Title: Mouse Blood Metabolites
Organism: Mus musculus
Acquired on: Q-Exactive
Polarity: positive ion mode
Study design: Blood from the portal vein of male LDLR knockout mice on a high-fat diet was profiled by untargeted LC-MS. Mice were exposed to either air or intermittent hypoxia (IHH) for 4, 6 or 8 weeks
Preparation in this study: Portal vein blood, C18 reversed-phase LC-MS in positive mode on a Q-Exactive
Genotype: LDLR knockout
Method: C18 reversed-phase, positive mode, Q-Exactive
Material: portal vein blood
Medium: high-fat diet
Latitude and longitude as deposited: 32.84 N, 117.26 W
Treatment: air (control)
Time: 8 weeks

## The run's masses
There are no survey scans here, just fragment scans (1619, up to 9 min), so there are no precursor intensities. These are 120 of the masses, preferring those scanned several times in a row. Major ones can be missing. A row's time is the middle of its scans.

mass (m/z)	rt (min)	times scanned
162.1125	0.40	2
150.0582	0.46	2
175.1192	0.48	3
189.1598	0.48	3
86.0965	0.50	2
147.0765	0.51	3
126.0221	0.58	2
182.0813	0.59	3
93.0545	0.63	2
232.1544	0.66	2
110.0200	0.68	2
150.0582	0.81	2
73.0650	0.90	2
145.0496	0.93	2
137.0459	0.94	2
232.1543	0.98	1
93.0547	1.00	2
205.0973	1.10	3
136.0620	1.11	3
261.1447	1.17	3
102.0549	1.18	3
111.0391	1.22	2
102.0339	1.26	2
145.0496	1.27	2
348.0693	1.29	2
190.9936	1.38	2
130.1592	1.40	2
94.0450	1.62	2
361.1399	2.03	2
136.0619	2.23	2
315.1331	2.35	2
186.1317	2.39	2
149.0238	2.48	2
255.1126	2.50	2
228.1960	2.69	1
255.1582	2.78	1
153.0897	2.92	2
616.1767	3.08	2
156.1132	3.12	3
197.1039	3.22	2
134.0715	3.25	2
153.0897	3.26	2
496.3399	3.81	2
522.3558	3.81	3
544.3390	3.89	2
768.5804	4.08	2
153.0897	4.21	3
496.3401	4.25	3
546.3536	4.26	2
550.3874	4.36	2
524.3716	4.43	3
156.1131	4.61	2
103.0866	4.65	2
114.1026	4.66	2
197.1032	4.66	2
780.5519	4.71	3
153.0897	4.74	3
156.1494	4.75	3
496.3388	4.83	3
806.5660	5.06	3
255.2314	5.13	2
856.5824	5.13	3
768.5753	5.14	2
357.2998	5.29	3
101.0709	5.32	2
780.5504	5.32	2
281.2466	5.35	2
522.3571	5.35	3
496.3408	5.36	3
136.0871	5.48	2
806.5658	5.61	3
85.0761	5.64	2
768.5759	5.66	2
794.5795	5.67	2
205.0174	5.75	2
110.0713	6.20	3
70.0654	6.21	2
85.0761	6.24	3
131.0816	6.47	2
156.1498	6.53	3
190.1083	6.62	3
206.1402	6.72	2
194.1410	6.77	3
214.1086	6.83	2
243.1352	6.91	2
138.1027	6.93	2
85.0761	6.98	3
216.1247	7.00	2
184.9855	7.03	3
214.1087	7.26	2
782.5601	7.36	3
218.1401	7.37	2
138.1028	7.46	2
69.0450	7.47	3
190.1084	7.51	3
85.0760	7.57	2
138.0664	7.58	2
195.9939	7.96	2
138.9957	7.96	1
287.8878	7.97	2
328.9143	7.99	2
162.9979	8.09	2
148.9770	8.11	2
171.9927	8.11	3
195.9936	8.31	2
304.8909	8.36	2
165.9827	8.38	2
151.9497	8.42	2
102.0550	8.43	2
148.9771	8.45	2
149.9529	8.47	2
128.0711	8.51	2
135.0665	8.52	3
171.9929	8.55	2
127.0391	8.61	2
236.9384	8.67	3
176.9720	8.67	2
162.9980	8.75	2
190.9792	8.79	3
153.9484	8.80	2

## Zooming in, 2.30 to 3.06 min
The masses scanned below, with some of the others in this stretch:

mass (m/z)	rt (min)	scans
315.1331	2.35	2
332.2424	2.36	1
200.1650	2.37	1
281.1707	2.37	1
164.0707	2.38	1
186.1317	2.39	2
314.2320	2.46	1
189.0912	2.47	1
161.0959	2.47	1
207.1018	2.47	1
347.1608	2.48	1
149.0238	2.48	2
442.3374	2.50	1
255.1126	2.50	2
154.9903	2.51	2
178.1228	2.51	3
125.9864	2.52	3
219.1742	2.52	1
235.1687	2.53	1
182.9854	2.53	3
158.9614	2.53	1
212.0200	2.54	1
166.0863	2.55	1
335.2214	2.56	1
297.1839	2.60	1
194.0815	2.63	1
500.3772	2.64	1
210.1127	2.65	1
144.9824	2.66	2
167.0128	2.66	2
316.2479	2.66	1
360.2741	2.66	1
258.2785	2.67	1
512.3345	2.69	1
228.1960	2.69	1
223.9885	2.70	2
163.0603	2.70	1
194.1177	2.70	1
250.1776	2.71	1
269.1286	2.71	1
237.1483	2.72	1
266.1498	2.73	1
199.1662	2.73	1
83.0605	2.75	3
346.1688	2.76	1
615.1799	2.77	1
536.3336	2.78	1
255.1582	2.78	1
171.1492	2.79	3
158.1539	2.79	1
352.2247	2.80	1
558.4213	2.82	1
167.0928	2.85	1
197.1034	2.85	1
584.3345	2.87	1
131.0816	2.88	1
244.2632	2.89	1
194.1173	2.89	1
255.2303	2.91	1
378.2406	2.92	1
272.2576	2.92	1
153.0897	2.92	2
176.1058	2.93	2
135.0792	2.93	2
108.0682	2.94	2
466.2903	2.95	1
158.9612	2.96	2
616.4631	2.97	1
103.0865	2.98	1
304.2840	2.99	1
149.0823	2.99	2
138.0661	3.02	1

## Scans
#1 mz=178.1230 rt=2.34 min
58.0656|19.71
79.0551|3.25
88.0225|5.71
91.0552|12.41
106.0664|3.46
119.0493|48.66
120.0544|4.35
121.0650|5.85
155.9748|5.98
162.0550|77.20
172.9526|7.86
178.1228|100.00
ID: Mass differences fit C3H9N to 119.0493. Likely formula C11H15NO ([M+H]+, ion C11H16NO+).

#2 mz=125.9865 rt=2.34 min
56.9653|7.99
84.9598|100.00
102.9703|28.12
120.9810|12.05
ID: Reads as calcium adduct ion (CaC3H4NO2+). Confidence 0.65.

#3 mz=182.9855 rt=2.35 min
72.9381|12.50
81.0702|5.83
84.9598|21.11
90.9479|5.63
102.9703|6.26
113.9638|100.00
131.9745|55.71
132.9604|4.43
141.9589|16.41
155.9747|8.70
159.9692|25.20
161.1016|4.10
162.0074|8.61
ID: Reads as inorganic or metal-containing ion. Confidence 0.80.

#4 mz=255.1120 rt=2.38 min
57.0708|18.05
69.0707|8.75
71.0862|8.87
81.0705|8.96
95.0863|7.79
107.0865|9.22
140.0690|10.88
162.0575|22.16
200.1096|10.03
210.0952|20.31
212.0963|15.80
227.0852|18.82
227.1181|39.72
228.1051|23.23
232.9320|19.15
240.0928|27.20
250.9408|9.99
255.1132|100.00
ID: Mass differences fit CO to 227.1181. Tentative composition C15H15N2O2+. May be an in-source fragment.

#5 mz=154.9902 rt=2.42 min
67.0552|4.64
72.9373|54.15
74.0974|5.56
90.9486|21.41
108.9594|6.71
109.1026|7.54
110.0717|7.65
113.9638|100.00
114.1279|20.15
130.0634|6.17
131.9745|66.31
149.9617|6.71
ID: Reads as inorganic or metal-containing ion. Confidence 0.80.

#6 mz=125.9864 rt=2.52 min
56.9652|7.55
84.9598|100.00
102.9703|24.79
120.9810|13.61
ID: Reads as calcium adduct ion (CaC3H4NO2+). Confidence 0.65.

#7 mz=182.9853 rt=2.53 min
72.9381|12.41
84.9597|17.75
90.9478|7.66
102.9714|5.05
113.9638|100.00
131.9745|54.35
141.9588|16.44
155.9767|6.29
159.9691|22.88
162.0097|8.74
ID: Reads as inorganic or metal-containing ion. Confidence 0.80.

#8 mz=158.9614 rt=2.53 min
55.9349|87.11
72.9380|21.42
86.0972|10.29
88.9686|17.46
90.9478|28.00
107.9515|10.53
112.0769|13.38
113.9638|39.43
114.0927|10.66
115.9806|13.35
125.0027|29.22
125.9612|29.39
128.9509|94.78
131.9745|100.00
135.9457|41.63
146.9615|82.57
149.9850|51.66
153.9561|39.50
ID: Reads as salt cluster ion. Confidence 0.80.

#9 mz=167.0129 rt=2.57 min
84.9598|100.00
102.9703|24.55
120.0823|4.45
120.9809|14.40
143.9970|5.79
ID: Reads as inorganic or metal-containing ion. Confidence 0.80.

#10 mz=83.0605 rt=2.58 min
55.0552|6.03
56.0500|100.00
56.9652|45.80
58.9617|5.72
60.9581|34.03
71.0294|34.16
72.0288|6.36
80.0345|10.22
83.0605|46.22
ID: Mass differences fit HCN to 56.0500. The ion is C4H7N2+. This scan alone may not settle the call.

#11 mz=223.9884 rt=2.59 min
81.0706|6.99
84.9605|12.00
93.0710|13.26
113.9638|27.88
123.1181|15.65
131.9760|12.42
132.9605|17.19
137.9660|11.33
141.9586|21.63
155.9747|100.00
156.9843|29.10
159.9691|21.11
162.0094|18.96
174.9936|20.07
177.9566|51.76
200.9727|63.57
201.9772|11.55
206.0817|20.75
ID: Reads as inorganic or metal-containing ion. Confidence 0.80.

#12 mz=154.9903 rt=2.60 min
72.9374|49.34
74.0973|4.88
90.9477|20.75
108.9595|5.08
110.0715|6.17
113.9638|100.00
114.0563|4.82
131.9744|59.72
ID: Reads as inorganic or metal-containing ion. Confidence 0.80.

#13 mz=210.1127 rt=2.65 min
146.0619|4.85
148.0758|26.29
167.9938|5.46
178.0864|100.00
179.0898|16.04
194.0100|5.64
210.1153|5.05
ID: Mass differences fit CH4O to 178.0864. Tentative composition C11H16NO3+. This spectrum alone may not be enough to confirm it. Confidence 0.63.

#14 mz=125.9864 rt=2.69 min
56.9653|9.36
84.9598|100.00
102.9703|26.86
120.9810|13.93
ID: Reads as calcium adduct ion (CaC3H4NO2+). Confidence 0.65.

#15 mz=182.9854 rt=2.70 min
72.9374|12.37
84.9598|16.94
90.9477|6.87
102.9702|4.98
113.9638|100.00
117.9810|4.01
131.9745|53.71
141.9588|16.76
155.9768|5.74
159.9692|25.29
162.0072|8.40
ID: Reads as inorganic or metal-containing ion. Confidence 0.80.

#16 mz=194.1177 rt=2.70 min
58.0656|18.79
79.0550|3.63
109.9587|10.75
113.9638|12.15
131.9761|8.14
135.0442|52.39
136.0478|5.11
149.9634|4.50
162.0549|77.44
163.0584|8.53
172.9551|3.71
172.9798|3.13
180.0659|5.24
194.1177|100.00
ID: Mass differences fit C3H9N to 135.0442. Likely formula C11H15NO2 ([M+H]+, ion C11H16NO2+).

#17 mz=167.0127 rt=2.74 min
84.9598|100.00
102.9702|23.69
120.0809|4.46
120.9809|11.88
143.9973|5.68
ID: Reads as calcium adduct ion (CaC5H7N2O2+). Confidence 0.89.

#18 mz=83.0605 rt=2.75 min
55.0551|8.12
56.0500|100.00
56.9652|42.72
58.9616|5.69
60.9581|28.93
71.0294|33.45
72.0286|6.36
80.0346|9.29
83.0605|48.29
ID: Mass differences fit HCN to 56.0500. Likely formula C4H6N2 ([M+H]+, ion C4H7N2+).

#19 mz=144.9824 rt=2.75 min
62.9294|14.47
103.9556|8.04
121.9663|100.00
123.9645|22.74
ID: Reads as inorganic or metal-containing ion. Confidence 0.80.

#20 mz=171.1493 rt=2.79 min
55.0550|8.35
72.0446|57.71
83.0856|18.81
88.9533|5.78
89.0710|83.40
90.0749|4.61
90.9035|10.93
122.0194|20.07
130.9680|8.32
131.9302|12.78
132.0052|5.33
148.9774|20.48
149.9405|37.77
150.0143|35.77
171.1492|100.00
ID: Tentatively 3-Cyclohexyl-1,1-dimethylurea, CN(C)C(=O)NC1CCCCC1 (C9H18N2O, [M+H]+). This scan alone may not settle the call. Confidence 0.58.
Possible structures for C9H18N2O [M+H]+ (probability): 3-Cyclohexyl-1,1-dimethylurea, CN(C)C(=O)NC1CCCCC1: 0.58 | none of these: 0.42

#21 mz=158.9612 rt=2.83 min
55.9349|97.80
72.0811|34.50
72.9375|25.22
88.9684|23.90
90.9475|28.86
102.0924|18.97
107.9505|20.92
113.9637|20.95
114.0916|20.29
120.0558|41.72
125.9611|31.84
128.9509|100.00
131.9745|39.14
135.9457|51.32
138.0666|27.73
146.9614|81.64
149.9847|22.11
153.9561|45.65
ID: Reads as inorganic or metal-containing ion. Confidence 0.80.

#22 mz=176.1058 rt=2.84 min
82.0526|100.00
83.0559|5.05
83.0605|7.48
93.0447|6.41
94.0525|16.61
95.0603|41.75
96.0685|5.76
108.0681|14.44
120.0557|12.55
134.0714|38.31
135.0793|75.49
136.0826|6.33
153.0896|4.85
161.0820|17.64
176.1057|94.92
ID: Not annotated.

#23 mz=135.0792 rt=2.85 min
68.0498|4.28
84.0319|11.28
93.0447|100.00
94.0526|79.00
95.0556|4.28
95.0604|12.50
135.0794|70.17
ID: Fragments with one fitting formula: 95.0604 C5H7N2+, 93.0447 C5H5N2+.

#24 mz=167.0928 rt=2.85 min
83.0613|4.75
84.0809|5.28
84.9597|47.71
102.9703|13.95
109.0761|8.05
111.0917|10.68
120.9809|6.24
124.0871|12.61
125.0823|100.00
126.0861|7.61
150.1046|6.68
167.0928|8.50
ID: Mass differences fit C2H2O to 125.0823, HNCO to 124.0871. Assigned ions: 125.0823 C5H9N4+, 124.0871 C6H10N3+, 111.0917 C6H11N2+, 109.0761 C6H9N2+. Likely formula C7H10N4O ([M+H]+, ion C7H11N4O+). Confidence 0.72.
Possible structures for C7H10N4O [M+H]+ (probability): CC(=O)Nc1nnc(C)c(C)n1 (in silico): 0.07 | CC(=O)Nc1nc(C)nc(C)n1 (in silico): 0.04 | none of these: 0.89

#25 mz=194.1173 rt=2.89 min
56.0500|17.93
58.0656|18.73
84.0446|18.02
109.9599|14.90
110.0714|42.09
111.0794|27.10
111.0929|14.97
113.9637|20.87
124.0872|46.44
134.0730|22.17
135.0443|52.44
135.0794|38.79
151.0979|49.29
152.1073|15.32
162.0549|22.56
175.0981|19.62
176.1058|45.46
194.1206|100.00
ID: Mass differences fit H2O to 176.1058, C2H2O to 152.1073, C3H9N to 135.0443. Fragments with one fitting formula: 84.0446 C4H6NO+, 58.0656 C3H8N+, 56.0500 C3H6N+. Often a marker: 84.0446 (glutamate or glutamine fragment); isomers are possible.

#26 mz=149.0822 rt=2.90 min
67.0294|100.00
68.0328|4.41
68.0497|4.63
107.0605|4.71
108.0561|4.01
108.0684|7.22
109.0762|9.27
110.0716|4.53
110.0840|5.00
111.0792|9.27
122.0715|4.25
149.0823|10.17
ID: Likely formula C7H8N4 ([M+H]+, ion C7H9N4+). Confidence 0.78.
Possible structures for C7H8N4 [M+H]+ (probability): (2,6-dimethylpyrimidin-4-yl)cyanamide, Cc1cc(NC#N)nc(C)n1: 0.40 | (4,6-Dimethylpyrimidin-2-yl)cyanamide, Cc1cc(C)nc(NC#N)n1: 0.14 | 5,7-dimethyl-[1,2,4]triazolo[1,5-a]pyrimidine, Cc1cc(C)n2ncnc2n1: 0.10 | none of these: 0.36

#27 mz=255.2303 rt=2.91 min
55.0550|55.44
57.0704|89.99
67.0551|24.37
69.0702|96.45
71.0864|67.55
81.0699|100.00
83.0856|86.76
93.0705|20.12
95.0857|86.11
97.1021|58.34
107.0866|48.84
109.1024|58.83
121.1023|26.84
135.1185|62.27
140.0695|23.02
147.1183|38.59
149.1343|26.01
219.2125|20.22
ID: Fragments with one fitting formula: 95.0857 C7H11+, 83.0856 C6H11+, 81.0699 C6H9+, 69.0702 C5H9+, 55.0550 C4H7+.

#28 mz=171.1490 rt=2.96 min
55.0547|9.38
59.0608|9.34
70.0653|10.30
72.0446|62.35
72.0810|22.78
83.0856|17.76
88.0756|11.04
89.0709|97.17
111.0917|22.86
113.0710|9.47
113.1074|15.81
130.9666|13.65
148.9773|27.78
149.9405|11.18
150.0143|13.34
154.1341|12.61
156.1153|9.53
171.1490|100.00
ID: Tentatively 3-Cyclohexyl-1,1-dimethylurea, CN(C)C(=O)NC1CCCCC1 (C9H18N2O, [M+H]+). Confidence 0.55.
Possible structures for C9H18N2O [M+H]+ (probability): 3-Cyclohexyl-1,1-dimethylurea, CN(C)C(=O)NC1CCCCC1: 0.55 | none of these: 0.45

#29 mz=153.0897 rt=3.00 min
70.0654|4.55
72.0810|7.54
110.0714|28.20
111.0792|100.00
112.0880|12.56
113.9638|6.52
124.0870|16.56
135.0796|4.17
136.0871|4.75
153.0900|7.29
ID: Mass differences fit C2H2O to 111.0792. Fragments with one fitting formula: 72.0810 C4H10N+.

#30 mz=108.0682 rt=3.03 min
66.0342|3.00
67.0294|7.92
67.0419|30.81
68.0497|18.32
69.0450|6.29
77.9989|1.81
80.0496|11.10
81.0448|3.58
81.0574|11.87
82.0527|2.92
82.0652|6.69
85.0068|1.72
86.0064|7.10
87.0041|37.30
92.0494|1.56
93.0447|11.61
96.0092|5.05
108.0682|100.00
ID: Mass differences fit HCN to 81.0574. Fragments with one fitting formula: 93.0447 C5H5N2+, 80.0496 C5H6N+, 69.0450 C3H5N2+, 68.0497 C4H6N+, 67.0294 C3H3N2+.

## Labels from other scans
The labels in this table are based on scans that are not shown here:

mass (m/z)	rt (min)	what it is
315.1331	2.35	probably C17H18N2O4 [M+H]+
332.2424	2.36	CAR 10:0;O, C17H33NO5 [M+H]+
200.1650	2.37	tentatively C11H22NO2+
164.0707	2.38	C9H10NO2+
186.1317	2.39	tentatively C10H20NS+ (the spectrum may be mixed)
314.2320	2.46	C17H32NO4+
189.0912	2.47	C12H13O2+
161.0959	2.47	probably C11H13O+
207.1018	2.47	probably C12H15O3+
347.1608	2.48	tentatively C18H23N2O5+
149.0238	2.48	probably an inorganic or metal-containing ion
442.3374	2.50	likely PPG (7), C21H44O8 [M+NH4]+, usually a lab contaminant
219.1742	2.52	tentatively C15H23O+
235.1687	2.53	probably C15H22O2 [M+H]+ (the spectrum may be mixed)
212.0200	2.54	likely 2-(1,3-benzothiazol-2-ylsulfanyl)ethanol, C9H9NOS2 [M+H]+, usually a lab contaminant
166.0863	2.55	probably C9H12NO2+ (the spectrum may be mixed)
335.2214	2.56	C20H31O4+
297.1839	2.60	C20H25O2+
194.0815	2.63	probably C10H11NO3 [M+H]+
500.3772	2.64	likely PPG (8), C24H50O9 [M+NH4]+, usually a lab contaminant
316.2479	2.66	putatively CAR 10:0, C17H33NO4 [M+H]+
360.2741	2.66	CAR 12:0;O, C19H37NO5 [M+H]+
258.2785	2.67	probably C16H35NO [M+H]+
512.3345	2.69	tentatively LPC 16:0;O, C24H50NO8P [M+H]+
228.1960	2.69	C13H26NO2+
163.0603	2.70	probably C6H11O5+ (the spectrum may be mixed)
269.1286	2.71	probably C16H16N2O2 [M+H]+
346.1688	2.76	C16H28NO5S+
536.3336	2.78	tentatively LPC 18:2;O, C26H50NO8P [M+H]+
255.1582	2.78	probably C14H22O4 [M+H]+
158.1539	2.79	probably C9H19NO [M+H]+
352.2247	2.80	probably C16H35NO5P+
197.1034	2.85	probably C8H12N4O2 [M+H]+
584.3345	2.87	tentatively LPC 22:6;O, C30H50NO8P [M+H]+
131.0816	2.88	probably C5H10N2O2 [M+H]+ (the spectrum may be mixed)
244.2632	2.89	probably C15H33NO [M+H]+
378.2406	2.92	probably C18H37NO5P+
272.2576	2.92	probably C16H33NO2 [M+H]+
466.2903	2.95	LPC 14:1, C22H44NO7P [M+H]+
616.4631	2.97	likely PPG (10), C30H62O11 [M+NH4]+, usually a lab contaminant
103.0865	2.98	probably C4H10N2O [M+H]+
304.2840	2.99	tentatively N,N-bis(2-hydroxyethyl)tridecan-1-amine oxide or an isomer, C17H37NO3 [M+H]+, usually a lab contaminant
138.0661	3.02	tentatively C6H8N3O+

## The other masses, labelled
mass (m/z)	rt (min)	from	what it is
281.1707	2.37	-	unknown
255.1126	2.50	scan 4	tentatively C15H15N2O2+
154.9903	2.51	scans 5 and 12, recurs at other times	probably an inorganic or metal-containing ion (perhaps background, or a peak's tail)
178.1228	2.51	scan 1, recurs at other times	probably C11H15NO [M+H]+ (perhaps background, or a peak's tail)
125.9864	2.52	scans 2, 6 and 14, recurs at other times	probably a calcium adduct ion (perhaps background, or a peak's tail)
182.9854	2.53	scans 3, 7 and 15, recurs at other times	probably an inorganic or metal-containing ion (perhaps background, or a peak's tail)
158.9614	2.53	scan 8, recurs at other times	probably a salt cluster ion (perhaps background, or a peak's tail)
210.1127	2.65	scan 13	tentatively C11H16NO3+
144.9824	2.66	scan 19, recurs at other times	probably an inorganic or metal-containing ion (perhaps background, or a peak's tail)
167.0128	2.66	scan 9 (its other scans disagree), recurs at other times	probably an inorganic or metal-containing ion (perhaps background, or a peak's tail)
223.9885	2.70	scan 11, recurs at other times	probably an inorganic or metal-containing ion (perhaps background, or a peak's tail)
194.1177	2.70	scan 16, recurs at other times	probably C11H15NO2 [M+H]+ (perhaps background, or a peak's tail)
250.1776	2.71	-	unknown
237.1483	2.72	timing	probably [M+H-H2O]+ of the molecule that gives 255.1582 (C14H22O4)
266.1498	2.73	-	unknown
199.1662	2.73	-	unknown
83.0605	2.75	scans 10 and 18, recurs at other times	probably C4H6N2 [M+H]+ (perhaps background, or a peak's tail)
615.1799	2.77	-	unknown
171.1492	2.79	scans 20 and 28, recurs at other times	tentatively 3-Cyclohexyl-1,1-dimethylurea, C9H18N2O [M+H]+ (perhaps background, or a peak's tail)
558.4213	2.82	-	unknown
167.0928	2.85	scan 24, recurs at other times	probably C7H10N4O [M+H]+ (perhaps background, or a peak's tail)
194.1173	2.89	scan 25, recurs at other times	unknown (perhaps background, or a peak's tail)
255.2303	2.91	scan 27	unknown
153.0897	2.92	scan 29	unknown
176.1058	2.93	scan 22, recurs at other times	unknown (perhaps background, or a peak's tail)
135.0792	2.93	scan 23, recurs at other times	unknown (perhaps background, or a peak's tail)
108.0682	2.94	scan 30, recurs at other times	unknown (perhaps background, or a peak's tail)
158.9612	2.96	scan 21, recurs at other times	probably an inorganic or metal-containing ion (perhaps background, or a peak's tail)
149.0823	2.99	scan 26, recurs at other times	probably C7H8N4 [M+H]+ (perhaps background, or a peak's tail)

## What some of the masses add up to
- At 2.78 min, 2 masses probably come from one molecule, C14H22O4: 255.1582 [M+H]+ and 237.1483 [M+H-H2O]+.